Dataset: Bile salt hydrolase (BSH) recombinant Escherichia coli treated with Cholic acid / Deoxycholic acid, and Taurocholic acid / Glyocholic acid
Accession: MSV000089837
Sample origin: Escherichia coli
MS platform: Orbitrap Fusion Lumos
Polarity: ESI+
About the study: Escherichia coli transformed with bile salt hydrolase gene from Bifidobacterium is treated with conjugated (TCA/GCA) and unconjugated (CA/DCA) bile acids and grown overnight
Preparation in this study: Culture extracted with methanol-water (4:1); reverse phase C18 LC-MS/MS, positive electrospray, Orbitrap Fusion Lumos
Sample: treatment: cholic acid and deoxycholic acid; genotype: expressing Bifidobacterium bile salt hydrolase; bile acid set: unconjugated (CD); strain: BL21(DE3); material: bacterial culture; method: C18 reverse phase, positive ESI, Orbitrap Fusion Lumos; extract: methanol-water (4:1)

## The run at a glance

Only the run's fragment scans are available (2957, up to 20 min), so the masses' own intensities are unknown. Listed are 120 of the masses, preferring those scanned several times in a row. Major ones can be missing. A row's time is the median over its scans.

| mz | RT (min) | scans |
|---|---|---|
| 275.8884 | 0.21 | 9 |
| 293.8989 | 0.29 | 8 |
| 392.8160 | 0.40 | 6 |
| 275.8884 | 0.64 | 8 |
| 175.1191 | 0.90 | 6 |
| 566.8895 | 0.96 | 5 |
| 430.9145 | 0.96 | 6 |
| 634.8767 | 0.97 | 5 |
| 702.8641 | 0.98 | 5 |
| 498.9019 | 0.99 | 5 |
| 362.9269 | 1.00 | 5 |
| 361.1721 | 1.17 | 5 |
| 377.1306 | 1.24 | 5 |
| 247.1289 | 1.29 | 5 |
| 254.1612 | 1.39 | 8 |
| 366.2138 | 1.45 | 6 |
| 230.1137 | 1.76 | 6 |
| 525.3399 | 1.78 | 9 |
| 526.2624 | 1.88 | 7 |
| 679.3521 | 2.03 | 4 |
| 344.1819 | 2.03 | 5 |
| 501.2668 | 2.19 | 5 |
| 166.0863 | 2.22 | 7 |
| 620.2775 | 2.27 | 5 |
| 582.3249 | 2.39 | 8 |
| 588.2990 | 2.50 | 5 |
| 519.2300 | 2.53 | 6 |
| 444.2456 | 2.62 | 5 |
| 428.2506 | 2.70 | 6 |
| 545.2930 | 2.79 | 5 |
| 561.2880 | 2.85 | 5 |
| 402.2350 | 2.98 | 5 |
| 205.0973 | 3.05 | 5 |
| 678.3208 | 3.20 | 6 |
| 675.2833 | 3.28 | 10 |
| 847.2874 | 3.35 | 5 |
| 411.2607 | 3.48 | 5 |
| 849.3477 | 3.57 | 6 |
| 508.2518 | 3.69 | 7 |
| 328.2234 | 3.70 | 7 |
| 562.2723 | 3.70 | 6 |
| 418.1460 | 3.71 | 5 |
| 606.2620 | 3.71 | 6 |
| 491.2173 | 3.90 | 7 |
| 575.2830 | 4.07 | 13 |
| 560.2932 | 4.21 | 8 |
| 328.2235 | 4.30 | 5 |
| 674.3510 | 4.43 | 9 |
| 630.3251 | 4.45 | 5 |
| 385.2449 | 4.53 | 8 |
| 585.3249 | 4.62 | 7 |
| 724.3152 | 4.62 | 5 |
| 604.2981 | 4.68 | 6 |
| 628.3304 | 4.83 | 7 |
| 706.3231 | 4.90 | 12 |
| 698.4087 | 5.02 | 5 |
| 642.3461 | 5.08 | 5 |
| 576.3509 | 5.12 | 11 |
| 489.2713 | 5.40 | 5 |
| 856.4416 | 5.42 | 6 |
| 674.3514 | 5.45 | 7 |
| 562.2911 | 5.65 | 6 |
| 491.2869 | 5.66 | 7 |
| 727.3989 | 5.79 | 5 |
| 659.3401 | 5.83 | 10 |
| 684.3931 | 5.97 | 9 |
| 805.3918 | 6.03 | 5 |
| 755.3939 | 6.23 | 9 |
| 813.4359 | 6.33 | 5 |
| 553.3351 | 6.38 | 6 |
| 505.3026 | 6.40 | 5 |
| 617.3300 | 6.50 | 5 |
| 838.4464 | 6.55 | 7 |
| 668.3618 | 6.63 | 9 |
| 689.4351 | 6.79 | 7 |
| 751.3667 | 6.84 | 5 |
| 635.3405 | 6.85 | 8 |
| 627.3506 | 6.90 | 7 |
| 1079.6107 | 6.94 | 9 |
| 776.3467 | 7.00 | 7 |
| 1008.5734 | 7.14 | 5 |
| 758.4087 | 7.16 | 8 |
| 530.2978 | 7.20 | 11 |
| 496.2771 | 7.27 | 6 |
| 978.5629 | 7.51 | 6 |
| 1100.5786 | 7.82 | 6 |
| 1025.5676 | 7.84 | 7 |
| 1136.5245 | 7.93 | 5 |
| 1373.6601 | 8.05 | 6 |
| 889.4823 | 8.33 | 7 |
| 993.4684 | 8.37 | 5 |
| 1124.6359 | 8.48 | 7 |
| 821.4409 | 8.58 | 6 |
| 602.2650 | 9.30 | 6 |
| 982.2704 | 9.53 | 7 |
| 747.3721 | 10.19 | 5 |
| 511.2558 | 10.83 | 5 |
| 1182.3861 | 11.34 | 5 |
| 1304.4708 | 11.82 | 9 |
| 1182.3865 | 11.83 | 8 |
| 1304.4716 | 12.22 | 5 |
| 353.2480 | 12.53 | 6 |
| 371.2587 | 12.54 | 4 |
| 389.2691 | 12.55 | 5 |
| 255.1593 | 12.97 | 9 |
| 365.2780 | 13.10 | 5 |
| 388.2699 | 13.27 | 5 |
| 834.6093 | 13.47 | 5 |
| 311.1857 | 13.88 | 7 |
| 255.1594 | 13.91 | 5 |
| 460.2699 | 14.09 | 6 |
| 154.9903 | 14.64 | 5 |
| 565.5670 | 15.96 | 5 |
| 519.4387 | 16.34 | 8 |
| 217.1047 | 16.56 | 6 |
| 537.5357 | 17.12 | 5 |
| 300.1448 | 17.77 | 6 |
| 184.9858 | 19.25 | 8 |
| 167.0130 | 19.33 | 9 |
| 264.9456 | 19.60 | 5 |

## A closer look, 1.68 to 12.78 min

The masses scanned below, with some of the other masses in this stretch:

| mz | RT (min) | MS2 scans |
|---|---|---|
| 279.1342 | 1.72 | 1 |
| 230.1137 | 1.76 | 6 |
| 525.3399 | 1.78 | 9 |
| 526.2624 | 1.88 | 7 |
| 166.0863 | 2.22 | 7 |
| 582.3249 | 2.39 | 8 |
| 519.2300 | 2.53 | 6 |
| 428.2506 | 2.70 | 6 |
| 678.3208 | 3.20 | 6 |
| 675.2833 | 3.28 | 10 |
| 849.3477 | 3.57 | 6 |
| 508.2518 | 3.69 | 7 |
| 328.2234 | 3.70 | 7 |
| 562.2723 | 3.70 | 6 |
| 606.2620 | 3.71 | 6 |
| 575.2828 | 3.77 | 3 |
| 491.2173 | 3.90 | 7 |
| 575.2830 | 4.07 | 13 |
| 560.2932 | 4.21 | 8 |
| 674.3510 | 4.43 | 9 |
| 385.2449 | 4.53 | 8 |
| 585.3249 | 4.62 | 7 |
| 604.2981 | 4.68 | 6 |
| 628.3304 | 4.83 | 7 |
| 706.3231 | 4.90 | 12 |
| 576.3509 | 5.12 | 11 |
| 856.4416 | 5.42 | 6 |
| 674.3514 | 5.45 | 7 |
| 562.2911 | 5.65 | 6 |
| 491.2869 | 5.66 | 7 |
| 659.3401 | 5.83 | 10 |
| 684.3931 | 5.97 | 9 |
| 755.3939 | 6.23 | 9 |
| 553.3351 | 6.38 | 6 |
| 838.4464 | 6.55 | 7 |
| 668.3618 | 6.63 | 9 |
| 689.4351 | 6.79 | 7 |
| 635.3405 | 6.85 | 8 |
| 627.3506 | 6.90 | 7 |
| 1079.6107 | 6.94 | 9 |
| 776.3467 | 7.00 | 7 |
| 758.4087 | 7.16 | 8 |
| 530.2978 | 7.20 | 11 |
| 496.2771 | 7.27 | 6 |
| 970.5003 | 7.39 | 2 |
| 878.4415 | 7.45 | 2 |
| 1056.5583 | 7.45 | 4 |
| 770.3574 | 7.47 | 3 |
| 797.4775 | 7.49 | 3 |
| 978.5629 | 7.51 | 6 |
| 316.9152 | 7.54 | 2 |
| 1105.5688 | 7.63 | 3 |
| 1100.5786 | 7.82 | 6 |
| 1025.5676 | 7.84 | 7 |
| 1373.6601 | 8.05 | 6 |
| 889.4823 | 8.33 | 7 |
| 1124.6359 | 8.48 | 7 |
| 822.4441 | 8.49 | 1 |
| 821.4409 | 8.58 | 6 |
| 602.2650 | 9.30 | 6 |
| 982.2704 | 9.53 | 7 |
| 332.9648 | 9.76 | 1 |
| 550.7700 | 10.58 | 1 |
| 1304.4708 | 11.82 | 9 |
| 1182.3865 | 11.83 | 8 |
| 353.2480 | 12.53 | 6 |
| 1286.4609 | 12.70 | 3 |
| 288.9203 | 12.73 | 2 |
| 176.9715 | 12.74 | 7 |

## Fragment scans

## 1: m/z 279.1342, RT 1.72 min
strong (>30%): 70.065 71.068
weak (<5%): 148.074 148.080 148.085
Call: Ion formula probably C14H19N2O4+. Confidence 0.51.
Chance of each structure for C14H18N2O4 [M+H]+:
  prolyltyrosine, O=C(O)C(Cc1ccc(O)cc1)NC(=O)C1CCCN1: 0.14
  not listed: 0.86
Assigned peaks:
  70.065 = C4H8N+

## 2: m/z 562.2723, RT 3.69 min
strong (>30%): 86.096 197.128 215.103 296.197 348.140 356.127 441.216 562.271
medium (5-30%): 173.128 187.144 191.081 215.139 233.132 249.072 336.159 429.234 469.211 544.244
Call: Likely formula C23H39N5O11 ([M+H]+, ion C23H40N5O11+). Confidence 0.98. Likely class: Carboxylic acids and derivatives.
Assigned peaks:
  562.271 = C23H40N5O11+ precursor
  429.234 = C19H33N4O7+
  348.140 = C13H22N3O8+
  336.159 = C21H22NO3+
  296.197 = C15H26N3O3+
  249.072 = C8H13N2O7+
  233.132 = C18H17+
  215.139 = C10H19N2O3+
  215.103 = C9H15N2O4+
  197.128 = C10H17N2O2+
  191.081 = C10H11N2O2+
  187.144 = C9H19N2O2+
  173.128 = C8H17N2O2+
  86.096 = C5H12N+

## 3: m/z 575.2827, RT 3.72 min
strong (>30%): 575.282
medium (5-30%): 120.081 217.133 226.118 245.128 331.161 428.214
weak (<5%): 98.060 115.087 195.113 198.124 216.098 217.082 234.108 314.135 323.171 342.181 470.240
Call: Likely NC(=O)CCC(NC(=O)C1CCCN1C(=O)C1CCCN1C(=O)C(N)Cc1ccccc1)C(=O)NC(CO)C(=O)O or a close isomer (C27H38N6O8, [M+H]+). Confidence 0.78. Likely class: Polypeptides.
Assigned peaks:
  575.282 = C27H39N6O8+ precursor
  470.240 = C24H32N5O5+
  428.214 = C18H30N5O7+
  342.181 = C19H24N3O3+
  331.161 = C13H23N4O6+
  323.171 = C15H23N4O4+
  314.135 = C13H20N3O6+
  245.128 = C14H17N2O2+
  234.108 = C8H16N3O5+
  226.118 = C10H16N3O3+
  217.133 = C13H17N2O+
  217.082 = C8H13N2O5+
  216.098 = C8H14N3O4+
  198.124 = C9H16N3O2+
  195.113 = C10H15N2O2+
  120.081 = C8H10N+
  115.087 = C5H11N2O+
  98.060 = C5H8NO+

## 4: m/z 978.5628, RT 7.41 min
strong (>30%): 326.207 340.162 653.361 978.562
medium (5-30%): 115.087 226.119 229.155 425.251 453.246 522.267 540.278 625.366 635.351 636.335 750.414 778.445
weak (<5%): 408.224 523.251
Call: Likely formula C45H75N11O13 ([M+H]+, ion C45H76N11O13+). Confidence 0.78.
Assigned peaks:
  978.562 = C45H76N11O13+ precursor
  778.445 = C36H60N9O10+
  750.414 = C34H56N9O10+
  326.207 = C16H28N3O4+
  229.155 = C11H21N2O3+
  226.119 = C10H16N3O3+
  115.087 = C5H11N2O+

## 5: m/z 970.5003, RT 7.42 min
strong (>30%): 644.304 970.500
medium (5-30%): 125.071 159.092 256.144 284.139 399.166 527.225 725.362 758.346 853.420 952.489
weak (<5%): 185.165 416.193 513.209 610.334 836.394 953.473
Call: Likely formula C45H67N11O13 ([M+H]+, ion C45H68N11O13+). Confidence 0.81.
Assigned peaks:
  970.500 = C45H68N11O13+ precursor
  953.473 = C45H65N10O13+ loss of NH3
  952.489 = C45H66N11O12+ loss of H2O
  758.346 = C34H48N9O11+
  284.139 = C16H18N3O2+
  256.144 = C15H18N3O+
  185.165 = C10H21N2O+
  159.092 = C10H11N2+
  125.071 = C6H9N2O+

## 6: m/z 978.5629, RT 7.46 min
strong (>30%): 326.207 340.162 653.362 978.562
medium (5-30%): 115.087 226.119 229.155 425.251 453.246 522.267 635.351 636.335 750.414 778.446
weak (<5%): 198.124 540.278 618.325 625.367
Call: Likely formula C45H75N11O13 ([M+H]+, ion C45H76N11O13+). Confidence 0.78.
Assigned peaks:
  978.562 = C45H76N11O13+ precursor
  635.351 = C29H47N8O8+
  625.367 = C28H49N8O8+
  326.207 = C16H28N3O4+
  229.155 = C11H21N2O3+
  226.119 = C10H16N3O3+
  198.124 = C9H16N3O2+
  115.087 = C5H11N2O+

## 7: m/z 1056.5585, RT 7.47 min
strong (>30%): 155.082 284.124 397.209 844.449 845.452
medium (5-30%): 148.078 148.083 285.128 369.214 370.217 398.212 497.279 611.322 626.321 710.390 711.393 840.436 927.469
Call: Likely formula C46H77N11O17 ([M+H]+, ion C46H78N11O17+). A better scan would help confirm this. Confidence 0.77.
Assigned peaks:
  611.322 = C23H51N2O16+
  370.217 = C26H28NO+
  284.124 = C12H18N3O5+
  155.082 = C7H11N2O2+

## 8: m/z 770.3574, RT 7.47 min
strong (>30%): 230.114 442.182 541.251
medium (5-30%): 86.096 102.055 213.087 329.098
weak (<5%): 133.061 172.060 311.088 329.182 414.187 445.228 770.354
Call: Likely formula C33H51N7O14 ([M+H]+, ion C33H52N7O14+). Confidence 0.77. Likely class: Carboxylic acids and derivatives.
Assigned peaks:
  770.354 = C33H52N7O14+ precursor
  541.251 = C24H37N4O10+
  329.182 = C14H25N4O5+
  329.098 = C13H17N2O8+
  230.114 = C9H16N3O4+
  213.087 = C9H13N2O4+
  133.061 = C4H9N2O3+
  102.055 = C4H8NO2+
  86.096 = C5H12N+

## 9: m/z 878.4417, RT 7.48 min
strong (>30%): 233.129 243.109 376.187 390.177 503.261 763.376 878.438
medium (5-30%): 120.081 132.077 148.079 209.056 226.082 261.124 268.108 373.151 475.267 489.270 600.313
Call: Likely formula C43H59N9O11 ([M+H]+, ion C43H60N9O11+). Confidence 0.82.
Assigned peaks:
  878.438 = C43H60N9O11+ precursor
  763.376 = C38H51N8O9+
  503.261 = C24H35N6O6+
  475.267 = C23H35N6O5+
  268.108 = C15H14N3O2+
  261.124 = C14H17N2O3+
  243.109 = C9H15N4O4+
  233.129 = C13H17N2O2+
  132.077 = C4H10N3O2+
  120.081 = C8H10N+

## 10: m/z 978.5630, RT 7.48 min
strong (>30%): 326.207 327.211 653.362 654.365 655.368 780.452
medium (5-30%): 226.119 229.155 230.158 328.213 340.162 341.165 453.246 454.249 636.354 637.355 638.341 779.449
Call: Likely formula C45H75N11O13 ([M+H]+, ion C45H76N11O13+). A better scan would help confirm this. Confidence 0.72.
Assigned peaks:
  655.368 = C31H47N10O6+
  454.249 = C29H32N3O2+
  341.165 = C23H21N2O+
  327.211 = C25H27+
  326.207 = C16H28N3O4+
  229.155 = C11H21N2O3+
  226.119 = C10H16N3O3+

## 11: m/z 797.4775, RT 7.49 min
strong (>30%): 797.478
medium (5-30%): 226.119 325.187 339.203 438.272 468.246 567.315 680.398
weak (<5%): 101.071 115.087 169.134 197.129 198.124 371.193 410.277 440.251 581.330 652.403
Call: Likely formula C37H64N8O11 ([M+H]+, ion C37H65N8O11+). Confidence 0.84.
Assigned peaks:
  797.478 = C37H65N8O11+ precursor
  468.246 = C21H34N5O7+
  440.251 = C20H34N5O6+
  438.272 = C21H36N5O5+
  410.277 = C20H36N5O4+
  226.119 = C10H16N3O3+
  198.124 = C9H16N3O2+
  197.129 = C10H17N2O2+
  169.134 = C9H17N2O+
  115.087 = C5H11N2O+
  101.071 = C4H9N2O+

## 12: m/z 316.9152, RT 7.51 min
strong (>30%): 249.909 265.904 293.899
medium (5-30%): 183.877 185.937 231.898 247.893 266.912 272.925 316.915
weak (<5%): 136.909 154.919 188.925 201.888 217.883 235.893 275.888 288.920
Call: Likely inorganic or metal-containing ion. Confidence 0.80.

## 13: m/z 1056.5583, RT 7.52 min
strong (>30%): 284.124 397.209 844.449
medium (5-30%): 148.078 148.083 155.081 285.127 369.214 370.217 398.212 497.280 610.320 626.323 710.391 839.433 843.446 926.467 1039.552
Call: Likely formula C46H77N11O17 ([M+H]+, ion C46H78N11O17+). A better scan would help confirm this. Confidence 0.77.
Assigned peaks:
  926.467 = C40H66N10O15+•
  398.212 = C27H28NO2+
  284.124 = C12H18N3O5+
  155.081 = C7H11N2O2+

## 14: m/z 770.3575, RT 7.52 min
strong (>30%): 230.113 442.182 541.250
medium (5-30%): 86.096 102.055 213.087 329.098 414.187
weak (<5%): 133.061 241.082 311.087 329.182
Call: Likely formula C33H51N7O14 ([M+H]+, ion C33H52N7O14+). Confidence 0.77.
Assigned peaks:
  541.250 = C24H37N4O10+
  329.182 = C14H25N4O5+
  329.098 = C13H17N2O8+
  230.113 = C9H16N3O4+
  213.087 = C9H13N2O4+
  102.055 = C4H8NO2+
  86.096 = C5H12N+

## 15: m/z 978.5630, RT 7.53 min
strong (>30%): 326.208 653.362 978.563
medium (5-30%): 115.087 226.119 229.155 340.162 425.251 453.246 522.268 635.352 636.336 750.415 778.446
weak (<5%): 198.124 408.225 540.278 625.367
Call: Likely formula C45H75N11O13 ([M+H]+, ion C45H76N11O13+). Confidence 0.78.
Assigned peaks:
  978.563 = C45H76N11O13+ precursor
  229.155 = C11H21N2O3+
  226.119 = C10H16N3O3+
  115.087 = C5H11N2O+

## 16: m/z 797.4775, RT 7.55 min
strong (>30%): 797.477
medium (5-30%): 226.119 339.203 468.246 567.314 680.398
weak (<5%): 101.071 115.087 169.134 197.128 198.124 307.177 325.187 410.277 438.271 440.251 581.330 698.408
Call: Likely formula C37H64N8O11 ([M+H]+, ion C37H65N8O11+). Confidence 0.84.
Assigned peaks:
  797.477 = C37H65N8O11+ precursor
  698.408 = C32H56N7O10+ loss of C5H9NO
  680.398 = C32H54N7O9+
  581.330 = C27H45N6O8+
  567.314 = C26H43N6O8+
  468.246 = C21H34N5O7+
  440.251 = C20H34N5O6+
  438.271 = C21H36N5O5+
  410.277 = C20H36N5O4+
  325.187 = C15H25N4O4+
  307.177 = C15H23N4O3+
  226.119 = C10H16N3O3+
  198.124 = C9H16N3O2+
  197.128 = C10H17N2O2+
  169.134 = C9H17N2O+
  115.087 = C5H11N2O+
  101.071 = C4H9N2O+

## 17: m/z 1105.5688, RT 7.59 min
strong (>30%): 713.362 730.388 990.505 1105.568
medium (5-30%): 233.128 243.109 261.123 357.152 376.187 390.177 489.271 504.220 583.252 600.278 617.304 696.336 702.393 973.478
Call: Likely formula C53H76N12O14 ([M+H]+, ion C53H77N12O14+). Confidence 0.86.
Assigned peaks:
  1105.568 = C53H77N12O14+ precursor
  504.220 = C22H30N7O7+
  357.152 = C13H21N6O6+
  261.123 = C14H17N2O3+
  243.109 = C9H15N4O4+
  233.128 = C13H17N2O2+

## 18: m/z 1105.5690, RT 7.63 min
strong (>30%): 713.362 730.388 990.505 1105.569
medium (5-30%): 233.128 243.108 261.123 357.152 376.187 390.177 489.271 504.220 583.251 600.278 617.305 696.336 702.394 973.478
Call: Likely formula C53H76N12O14 ([M+H]+, ion C53H77N12O14+). Confidence 0.86.
Assigned peaks:
  1105.569 = C53H77N12O14+ precursor
  504.220 = C22H30N7O7+
  357.152 = C13H21N6O6+
  261.123 = C14H17N2O3+
  243.108 = C9H15N4O4+
  233.128 = C13H17N2O2+

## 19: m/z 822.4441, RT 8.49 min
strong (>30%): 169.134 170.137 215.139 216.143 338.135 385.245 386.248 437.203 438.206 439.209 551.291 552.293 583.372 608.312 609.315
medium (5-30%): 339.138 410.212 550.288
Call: Likely formula C38H60N8O12 ([M+H]+, ion C38H61N8O12+). What was isolated is the M+1 isotope of that ion. Confidence 0.73.

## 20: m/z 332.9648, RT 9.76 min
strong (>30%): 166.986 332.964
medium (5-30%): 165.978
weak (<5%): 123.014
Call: Possibly a dimer of the ion at 166.986. Candidate ion formulas, none certain: C10H6FN2O6S2+ 0.76. If right, neutral C10H5FN2O6S2, [M+H]+.

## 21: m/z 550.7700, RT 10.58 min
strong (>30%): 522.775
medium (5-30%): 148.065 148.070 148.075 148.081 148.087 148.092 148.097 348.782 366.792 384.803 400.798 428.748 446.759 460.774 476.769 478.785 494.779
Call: Likely inorganic or metal-containing ion. Confidence 0.80.

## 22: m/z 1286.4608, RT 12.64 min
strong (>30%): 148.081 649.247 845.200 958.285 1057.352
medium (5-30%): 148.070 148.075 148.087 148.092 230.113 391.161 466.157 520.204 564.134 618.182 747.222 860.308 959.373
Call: Not annotated.

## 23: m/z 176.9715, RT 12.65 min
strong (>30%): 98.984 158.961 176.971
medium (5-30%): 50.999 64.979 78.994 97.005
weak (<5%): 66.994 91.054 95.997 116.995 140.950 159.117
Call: [M+H]+ of CH6O6P2; best candidate, uncertain: Medronic acid, O=P(O)(O)CP(=O)(O)O. Confidence 0.65. Likely class: Organic phosphonic acids and derivatives.
Chance of each structure for CH6O6P2 [M+H]+:
  Medronic acid, O=P(O)(O)CP(=O)(O)O: 0.65
  not listed: 0.35
Assigned peaks:
  176.971 = CH7O6P2+ precursor
  158.961 = CH5O5P2+ loss of H2O
  97.005 = CH6O3P+ loss of HPO3

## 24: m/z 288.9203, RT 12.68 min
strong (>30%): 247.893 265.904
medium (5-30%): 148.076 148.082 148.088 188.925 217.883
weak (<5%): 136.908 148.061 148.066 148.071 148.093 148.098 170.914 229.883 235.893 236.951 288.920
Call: Likely inorganic or metal-containing ion. Confidence 0.80.

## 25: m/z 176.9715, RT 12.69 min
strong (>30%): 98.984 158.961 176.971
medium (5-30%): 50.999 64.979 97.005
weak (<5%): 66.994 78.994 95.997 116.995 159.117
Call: [M+H]+ of CH6O6P2; best candidate, uncertain: Medronic acid, O=P(O)(O)CP(=O)(O)O. Confidence 0.65. Likely class: Organic phosphonic acids and derivatives.
Chance of each structure for CH6O6P2 [M+H]+:
  Medronic acid, O=P(O)(O)CP(=O)(O)O: 0.65
  not listed: 0.35
Assigned peaks:
  176.971 = CH7O6P2+ precursor
  158.961 = CH5O5P2+ loss of H2O
  97.005 = CH6O3P+ loss of HPO3

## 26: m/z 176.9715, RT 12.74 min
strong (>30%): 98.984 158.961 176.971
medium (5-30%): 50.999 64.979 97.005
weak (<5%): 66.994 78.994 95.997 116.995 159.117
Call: [M+H]+ of CH6O6P2; best candidate, uncertain: Medronic acid, O=P(O)(O)CP(=O)(O)O. Confidence 0.65. Likely class: Organic phosphonic acids and derivatives.
Chance of each structure for CH6O6P2 [M+H]+:
  Medronic acid, O=P(O)(O)CP(=O)(O)O: 0.65
  not listed: 0.35
Assigned peaks:
  176.971 = CH7O6P2+ precursor
  158.961 = CH5O5P2+ loss of H2O
  97.005 = CH6O3P+ loss of HPO3

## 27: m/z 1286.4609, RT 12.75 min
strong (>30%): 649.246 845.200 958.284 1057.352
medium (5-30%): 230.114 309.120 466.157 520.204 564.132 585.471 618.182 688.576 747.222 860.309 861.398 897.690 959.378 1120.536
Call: Not annotated.

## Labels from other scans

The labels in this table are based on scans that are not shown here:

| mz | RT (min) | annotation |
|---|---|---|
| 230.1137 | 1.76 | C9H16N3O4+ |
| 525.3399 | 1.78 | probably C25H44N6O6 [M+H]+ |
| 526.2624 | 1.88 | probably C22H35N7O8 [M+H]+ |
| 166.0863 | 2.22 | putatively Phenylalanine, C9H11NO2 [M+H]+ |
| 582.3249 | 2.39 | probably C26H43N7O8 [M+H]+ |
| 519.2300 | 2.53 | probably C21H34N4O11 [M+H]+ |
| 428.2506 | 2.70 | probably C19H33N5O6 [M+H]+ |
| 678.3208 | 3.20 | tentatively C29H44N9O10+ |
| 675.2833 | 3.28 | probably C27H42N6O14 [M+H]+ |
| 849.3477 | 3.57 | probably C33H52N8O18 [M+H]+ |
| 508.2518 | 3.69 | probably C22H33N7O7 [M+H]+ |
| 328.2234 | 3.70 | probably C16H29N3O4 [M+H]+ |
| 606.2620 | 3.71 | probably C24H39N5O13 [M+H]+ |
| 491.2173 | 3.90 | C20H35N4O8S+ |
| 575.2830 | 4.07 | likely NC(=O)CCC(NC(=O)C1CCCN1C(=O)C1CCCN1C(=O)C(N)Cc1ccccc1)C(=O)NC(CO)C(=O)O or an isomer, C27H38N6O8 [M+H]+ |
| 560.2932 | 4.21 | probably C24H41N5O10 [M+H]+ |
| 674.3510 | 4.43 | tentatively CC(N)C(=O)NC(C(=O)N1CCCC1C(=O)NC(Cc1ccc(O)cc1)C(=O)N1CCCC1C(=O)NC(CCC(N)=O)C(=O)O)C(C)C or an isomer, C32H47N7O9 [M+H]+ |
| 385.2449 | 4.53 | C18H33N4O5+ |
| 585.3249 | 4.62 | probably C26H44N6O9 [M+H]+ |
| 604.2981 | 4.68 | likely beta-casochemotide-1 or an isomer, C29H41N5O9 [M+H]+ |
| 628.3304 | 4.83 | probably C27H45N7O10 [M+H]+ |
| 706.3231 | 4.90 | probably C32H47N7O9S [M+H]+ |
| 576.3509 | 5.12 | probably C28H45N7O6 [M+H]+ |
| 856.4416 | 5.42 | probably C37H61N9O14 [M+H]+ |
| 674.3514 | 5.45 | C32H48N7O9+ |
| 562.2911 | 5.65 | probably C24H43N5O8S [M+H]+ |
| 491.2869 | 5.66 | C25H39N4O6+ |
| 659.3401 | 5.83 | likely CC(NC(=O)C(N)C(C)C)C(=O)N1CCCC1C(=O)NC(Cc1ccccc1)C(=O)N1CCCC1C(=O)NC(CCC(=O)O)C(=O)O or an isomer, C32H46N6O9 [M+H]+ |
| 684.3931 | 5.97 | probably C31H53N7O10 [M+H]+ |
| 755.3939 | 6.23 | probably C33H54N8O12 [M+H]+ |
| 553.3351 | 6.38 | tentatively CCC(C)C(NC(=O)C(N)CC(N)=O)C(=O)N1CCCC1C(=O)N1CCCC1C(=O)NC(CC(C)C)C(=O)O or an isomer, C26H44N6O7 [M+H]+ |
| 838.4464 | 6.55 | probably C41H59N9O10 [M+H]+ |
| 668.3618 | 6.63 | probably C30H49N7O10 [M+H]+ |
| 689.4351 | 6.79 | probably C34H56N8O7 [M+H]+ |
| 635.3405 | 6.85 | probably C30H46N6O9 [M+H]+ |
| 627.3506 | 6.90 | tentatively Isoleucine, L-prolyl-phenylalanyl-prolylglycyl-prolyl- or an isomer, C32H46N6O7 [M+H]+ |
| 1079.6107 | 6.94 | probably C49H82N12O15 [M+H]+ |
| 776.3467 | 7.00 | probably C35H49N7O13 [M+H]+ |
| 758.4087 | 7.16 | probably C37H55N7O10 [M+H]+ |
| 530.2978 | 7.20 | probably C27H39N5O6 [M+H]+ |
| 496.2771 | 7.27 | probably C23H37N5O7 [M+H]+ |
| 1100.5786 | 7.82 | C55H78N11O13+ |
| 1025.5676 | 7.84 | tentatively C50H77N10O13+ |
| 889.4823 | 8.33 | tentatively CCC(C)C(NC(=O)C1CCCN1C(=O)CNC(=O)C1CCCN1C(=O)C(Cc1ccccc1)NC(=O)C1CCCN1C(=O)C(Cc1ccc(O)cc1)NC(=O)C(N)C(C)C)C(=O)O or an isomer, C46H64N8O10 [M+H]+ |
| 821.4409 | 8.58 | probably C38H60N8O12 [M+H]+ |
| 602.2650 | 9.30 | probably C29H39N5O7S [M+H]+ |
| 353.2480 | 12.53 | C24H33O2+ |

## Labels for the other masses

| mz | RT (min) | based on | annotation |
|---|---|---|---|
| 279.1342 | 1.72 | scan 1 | tentatively C14H19N2O4+ |
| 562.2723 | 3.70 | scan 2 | probably C23H39N5O11 [M+H]+ |
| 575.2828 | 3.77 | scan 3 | likely NC(=O)CCC(NC(=O)C1CCCN1C(=O)C1CCCN1C(=O)C(N)Cc1ccccc1)C(=O)NC(CO)C(=O)O or an isomer, C27H38N6O8 [M+H]+ |
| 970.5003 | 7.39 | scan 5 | probably C45H67N11O13 [M+H]+ |
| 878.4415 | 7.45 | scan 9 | probably C43H59N9O11 [M+H]+ |
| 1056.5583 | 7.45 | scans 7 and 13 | probably C46H77N11O17 [M+H]+ |
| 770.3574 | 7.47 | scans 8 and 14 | probably C33H51N7O14 [M+H]+ |
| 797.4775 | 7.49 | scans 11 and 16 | probably C37H64N8O11 [M+H]+ |
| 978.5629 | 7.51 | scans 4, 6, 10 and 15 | probably C45H75N11O13 [M+H]+ |
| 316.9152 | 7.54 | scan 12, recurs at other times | probably an inorganic or metal-containing ion (perhaps background, or a peak's tail) |
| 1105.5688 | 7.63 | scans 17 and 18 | probably C53H76N12O14 [M+H]+ |
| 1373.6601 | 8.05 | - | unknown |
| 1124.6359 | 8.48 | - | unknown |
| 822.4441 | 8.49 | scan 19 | perhaps an isotope peak of C38H61N8O12+ |
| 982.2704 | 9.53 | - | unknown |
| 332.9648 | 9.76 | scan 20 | unknown |
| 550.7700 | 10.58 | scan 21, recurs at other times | probably an inorganic or metal-containing ion (perhaps background, or a peak's tail) |
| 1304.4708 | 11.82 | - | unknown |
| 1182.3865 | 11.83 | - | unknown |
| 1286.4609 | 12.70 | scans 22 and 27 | unknown |
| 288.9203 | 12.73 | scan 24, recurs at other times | probably an inorganic or metal-containing ion (perhaps background, or a peak's tail) |
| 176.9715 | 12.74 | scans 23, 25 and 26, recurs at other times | tentatively Medronic acid, CH6O6P2 [M+H]+ (perhaps background, or a peak's tail) |